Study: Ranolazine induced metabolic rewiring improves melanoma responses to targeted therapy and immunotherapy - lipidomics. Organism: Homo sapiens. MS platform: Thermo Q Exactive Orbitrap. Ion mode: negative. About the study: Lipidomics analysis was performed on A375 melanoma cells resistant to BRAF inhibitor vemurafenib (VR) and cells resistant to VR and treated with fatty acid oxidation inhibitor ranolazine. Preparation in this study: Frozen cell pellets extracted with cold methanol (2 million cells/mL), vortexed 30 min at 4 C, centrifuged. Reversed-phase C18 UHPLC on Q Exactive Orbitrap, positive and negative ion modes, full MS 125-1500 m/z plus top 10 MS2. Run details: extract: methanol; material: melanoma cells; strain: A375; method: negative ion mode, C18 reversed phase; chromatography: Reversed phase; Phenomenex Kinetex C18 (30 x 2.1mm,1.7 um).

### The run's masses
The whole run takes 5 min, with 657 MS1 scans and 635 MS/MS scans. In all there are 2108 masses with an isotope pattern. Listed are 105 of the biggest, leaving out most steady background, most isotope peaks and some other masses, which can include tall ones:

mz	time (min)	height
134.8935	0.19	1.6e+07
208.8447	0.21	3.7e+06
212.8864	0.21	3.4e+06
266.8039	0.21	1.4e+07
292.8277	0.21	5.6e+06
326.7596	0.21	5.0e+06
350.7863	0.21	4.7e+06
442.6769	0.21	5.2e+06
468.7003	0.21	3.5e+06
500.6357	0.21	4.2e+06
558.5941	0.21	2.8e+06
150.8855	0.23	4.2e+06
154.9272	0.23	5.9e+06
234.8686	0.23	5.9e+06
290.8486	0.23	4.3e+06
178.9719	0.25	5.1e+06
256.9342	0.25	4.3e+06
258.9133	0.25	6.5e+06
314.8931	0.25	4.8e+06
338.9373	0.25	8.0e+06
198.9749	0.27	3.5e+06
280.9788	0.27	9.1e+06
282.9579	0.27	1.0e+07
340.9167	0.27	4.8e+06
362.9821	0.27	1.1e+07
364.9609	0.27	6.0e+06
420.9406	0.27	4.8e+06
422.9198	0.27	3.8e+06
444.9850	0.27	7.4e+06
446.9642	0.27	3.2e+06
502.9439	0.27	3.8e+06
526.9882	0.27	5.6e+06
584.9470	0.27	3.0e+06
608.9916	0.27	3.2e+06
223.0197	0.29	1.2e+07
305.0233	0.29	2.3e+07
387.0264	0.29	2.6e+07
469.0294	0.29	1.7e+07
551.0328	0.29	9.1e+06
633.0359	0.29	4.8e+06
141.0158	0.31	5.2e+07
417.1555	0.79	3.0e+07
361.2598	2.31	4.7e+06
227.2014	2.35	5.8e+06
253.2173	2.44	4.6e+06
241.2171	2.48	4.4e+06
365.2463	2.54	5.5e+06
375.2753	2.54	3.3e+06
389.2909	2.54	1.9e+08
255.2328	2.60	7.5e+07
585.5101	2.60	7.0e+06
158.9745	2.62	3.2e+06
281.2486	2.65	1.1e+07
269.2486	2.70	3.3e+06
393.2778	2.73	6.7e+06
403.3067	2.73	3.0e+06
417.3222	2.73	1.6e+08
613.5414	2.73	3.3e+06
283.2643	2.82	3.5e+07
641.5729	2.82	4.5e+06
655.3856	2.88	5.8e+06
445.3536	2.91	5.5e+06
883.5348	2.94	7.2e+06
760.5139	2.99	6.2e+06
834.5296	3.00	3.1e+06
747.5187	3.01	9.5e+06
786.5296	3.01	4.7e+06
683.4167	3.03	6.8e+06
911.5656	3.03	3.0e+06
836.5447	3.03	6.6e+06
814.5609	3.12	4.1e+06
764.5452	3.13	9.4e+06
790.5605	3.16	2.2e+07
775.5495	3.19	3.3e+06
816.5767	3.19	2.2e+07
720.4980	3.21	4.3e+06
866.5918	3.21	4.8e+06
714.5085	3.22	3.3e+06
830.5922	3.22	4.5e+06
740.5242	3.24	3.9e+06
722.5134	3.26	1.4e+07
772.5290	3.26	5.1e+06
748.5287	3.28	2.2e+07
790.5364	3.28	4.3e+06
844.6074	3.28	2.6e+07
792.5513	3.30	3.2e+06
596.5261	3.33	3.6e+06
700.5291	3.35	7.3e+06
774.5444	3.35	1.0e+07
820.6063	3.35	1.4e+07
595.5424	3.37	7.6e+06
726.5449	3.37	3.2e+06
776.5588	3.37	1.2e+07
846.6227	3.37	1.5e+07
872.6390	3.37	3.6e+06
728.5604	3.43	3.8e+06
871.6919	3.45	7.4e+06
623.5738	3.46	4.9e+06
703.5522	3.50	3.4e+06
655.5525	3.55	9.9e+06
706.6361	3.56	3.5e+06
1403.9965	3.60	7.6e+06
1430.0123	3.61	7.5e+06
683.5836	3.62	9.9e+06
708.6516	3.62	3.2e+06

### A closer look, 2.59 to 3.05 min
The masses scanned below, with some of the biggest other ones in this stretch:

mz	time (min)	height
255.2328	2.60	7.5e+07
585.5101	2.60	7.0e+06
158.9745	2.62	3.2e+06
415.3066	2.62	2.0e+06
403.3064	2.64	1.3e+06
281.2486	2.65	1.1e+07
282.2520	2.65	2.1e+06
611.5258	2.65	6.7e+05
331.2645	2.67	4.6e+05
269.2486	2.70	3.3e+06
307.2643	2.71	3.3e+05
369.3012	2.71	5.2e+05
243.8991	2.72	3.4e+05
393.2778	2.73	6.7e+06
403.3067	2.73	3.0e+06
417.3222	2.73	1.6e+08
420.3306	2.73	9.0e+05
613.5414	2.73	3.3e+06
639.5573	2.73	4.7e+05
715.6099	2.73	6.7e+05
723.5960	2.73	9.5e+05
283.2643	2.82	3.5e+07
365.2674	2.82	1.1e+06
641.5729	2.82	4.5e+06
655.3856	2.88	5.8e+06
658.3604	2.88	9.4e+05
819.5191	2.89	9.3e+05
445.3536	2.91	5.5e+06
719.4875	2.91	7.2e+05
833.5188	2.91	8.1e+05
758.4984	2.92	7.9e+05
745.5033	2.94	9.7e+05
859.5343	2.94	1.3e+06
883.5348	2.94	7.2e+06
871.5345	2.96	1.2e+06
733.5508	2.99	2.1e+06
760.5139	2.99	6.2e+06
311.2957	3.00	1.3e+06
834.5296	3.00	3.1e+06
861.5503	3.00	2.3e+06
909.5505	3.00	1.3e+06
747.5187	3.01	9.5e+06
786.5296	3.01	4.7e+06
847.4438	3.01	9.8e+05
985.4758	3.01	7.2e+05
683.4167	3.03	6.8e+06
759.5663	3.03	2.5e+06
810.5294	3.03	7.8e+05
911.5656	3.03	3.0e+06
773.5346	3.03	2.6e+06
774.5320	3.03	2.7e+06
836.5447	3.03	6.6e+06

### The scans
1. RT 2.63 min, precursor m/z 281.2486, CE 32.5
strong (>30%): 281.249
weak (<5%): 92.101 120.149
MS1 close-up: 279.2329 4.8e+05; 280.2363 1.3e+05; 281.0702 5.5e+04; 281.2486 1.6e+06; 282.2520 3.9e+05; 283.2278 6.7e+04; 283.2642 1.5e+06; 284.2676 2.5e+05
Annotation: Tentative composition C18H33O2-. May be an in-source fragment.

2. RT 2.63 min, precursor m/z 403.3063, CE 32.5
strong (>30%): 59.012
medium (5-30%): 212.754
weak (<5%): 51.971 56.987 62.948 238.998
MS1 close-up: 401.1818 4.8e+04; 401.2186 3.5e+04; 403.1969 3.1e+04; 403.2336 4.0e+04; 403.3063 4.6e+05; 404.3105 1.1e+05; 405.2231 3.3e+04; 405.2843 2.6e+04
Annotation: Tentative composition C22H43O6-.

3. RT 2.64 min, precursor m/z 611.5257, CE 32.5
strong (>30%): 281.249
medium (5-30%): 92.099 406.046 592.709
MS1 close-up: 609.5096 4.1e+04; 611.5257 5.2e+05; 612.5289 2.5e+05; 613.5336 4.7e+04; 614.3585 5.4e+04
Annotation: Tentative composition C37H71O6-.
Assigned peaks:
281.249 C18H33O2-

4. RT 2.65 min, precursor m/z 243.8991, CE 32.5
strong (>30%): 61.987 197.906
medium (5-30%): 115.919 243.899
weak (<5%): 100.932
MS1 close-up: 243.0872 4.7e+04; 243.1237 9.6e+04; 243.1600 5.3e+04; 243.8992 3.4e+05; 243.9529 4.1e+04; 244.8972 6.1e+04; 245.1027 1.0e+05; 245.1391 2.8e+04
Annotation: Reads as inorganic or metal-containing ion. A better scan would help confirm this. Estimated probability 0.78.

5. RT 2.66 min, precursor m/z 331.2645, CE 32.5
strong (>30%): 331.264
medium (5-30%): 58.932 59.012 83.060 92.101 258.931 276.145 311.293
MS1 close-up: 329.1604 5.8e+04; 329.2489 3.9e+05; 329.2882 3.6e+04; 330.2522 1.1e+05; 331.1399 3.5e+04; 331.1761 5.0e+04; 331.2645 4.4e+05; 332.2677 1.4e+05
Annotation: Tentative composition C22H35O2-.

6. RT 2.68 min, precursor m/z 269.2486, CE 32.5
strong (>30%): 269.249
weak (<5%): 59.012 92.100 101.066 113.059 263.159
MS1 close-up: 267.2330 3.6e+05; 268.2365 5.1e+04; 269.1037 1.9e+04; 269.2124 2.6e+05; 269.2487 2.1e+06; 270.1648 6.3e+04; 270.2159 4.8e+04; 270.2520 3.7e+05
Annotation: Tentative composition C17H33O2-.

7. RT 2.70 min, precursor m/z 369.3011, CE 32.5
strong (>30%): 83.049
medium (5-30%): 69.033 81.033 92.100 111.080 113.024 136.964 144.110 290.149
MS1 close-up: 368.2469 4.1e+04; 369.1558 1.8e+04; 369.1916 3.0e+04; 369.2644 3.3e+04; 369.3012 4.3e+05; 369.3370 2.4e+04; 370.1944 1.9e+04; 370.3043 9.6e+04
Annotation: C22H41O4-; most likely C22H42O4 as [M-H]-. No structure assigned.

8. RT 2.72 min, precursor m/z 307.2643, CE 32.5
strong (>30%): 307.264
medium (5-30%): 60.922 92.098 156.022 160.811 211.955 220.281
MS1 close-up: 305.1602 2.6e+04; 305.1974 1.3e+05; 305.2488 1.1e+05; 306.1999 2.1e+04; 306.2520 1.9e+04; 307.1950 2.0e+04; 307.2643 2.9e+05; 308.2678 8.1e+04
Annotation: Tentative composition C20H35O2-.

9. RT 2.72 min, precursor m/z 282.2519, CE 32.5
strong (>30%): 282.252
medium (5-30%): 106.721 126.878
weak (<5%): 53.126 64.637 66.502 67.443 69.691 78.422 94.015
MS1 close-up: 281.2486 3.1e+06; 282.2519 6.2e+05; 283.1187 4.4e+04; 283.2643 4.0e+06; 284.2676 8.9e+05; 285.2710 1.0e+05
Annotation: Tentative composition C18H33O2-. What was isolated is the M+1 isotope of that ion.

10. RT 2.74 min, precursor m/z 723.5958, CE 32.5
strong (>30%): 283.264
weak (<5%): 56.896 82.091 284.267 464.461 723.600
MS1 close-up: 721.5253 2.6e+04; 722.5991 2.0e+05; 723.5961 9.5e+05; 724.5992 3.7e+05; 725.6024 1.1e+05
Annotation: Tentative formulas, best first: C47H79O5-, score 0.10. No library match.

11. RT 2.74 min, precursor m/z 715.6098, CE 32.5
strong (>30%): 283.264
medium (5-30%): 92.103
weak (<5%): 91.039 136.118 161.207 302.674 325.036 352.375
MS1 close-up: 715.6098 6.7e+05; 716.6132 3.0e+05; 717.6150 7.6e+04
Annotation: Tentative composition C42H83O8-. A better scan would help confirm this. Estimated probability 0.88.
Assigned peaks:
91.039 C3H7O3-
283.264 C18H35O2-

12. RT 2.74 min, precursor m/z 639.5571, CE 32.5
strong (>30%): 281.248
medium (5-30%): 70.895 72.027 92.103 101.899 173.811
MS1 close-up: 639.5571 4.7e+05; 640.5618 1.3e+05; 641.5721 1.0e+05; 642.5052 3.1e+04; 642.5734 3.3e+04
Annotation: Tentative composition C39H75O6-.
Assigned peaks:
281.248 C18H33O2-

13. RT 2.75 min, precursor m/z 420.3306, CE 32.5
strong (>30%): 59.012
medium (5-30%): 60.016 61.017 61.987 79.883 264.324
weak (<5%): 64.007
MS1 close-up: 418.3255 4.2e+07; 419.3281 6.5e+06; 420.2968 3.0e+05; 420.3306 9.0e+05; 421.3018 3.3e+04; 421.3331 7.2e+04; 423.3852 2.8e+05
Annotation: No formula scored well. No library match.

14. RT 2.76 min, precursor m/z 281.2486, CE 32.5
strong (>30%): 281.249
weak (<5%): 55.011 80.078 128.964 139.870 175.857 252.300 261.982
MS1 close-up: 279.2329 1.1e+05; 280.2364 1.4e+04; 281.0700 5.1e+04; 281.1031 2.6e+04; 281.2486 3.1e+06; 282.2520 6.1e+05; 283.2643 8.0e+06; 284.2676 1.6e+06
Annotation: Tentative composition C18H33O2-. May be an in-source fragment.

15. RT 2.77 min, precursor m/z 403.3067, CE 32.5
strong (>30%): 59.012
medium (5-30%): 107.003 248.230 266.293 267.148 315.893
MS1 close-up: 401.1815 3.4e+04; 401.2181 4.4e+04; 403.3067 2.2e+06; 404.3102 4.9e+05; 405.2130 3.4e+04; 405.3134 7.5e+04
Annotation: Tentative composition C22H43O6-.

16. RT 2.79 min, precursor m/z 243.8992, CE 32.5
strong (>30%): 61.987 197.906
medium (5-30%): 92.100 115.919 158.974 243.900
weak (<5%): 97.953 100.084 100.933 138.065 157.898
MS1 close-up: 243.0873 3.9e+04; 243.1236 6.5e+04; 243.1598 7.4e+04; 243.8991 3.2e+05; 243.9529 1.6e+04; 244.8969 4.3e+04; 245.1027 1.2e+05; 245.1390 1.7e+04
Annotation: Reads as inorganic or metal-containing ion. A better scan would help confirm this. Estimated probability 0.78.

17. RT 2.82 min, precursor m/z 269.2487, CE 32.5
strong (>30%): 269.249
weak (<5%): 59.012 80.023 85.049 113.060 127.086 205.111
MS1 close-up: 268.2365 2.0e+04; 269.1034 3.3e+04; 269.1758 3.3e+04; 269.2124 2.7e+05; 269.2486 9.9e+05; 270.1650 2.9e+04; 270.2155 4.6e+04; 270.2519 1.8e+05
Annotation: Tentative composition C17H33O2-.

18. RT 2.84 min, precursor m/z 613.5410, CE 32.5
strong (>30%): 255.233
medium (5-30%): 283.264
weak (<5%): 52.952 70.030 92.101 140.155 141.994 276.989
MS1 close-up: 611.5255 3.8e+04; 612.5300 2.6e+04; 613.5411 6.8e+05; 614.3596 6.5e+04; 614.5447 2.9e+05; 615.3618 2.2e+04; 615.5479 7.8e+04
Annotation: Tentative composition C37H73O6-. Estimated probability 0.83. Class: Glycerolipids.
Assigned peaks:
255.233 C16H31O2-
283.264 C18H35O2-

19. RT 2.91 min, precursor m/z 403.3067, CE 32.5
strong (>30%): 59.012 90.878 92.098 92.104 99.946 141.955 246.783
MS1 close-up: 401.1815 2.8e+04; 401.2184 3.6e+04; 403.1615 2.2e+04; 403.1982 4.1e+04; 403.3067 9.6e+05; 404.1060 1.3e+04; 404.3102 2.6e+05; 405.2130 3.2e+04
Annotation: Tentative composition C22H43O6-. A better scan would help confirm this. Much of the strong signal is not assigned to this ion.

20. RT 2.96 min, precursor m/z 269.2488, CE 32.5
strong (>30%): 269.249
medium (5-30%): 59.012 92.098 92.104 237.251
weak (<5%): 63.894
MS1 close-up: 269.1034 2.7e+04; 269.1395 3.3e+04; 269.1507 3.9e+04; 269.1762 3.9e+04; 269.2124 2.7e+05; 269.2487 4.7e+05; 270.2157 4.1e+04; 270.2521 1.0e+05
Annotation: Tentative composition C17H33O2-.

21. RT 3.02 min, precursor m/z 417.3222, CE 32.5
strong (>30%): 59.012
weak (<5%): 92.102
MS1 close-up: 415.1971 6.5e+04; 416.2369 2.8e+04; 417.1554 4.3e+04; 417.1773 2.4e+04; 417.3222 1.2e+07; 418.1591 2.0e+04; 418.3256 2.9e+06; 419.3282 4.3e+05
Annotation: This mass peaks at the same time as that of scan 15, and the two masses fit one molecule, C21H42O4, as [M+HCOO]- there and [M+CH3COO]- here. So this ion is probably C23H45O6-.

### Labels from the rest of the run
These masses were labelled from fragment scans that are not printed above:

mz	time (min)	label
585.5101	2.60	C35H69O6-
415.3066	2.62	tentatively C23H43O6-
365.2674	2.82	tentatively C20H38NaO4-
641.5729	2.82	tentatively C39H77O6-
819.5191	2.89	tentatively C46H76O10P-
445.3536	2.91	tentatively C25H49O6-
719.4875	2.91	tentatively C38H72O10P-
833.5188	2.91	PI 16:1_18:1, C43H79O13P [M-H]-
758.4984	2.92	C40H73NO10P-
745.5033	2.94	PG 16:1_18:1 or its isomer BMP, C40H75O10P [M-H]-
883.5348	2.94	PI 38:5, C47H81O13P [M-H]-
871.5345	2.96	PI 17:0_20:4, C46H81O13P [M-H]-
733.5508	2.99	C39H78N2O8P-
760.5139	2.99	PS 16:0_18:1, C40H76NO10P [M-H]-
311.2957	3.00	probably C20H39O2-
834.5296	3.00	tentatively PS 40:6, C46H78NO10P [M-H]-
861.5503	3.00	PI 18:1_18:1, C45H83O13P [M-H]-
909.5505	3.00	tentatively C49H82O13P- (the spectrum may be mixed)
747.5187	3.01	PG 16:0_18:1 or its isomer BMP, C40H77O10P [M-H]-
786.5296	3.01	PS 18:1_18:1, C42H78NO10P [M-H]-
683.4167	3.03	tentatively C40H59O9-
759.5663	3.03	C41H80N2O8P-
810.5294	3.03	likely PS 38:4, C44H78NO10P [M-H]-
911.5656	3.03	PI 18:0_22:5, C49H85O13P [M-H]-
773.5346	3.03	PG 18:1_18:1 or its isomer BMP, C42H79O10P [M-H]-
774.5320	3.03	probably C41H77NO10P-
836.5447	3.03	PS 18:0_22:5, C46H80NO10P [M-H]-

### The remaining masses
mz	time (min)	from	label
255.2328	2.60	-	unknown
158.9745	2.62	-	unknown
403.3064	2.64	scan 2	tentatively C22H43O6-
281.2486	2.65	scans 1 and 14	tentatively C18H33O2-
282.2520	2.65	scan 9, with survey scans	probably an isotope peak of 281.2486
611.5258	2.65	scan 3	tentatively C37H71O6-
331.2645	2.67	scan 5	tentatively C22H35O2-
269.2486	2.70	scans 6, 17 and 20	tentatively C17H33O2-
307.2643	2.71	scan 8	tentatively C20H35O2-
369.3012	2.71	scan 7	probably C22H42O4 [M-H]-
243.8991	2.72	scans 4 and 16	probably an inorganic or metal-containing ion
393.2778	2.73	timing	probably [M+Cl]- of the molecule that gives 417.3222 (C21H42O4)
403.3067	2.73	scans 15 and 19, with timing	probably [M+HCOO]- of the molecule that gives 417.3222 (C21H42O4)
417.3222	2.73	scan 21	probably C23H45O6-, which with 403.3067 and 393.2778 fits [M+CH3COO]- of C21H42O4
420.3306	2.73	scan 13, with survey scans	probably an isotope peak of 417.3222
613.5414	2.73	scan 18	tentatively C37H73O6-
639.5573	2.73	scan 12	tentatively C39H75O6-
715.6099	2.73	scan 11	tentatively C42H83O8-
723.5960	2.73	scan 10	unknown
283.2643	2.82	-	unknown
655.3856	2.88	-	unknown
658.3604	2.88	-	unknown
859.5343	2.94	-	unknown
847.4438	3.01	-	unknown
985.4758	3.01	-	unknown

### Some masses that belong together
- At 2.73 min, 3 masses probably come from one molecule, C21H42O4: 417.3222 [M+CH3COO]-, 403.3067 [M+HCOO]- and 393.2778 [M+Cl]-.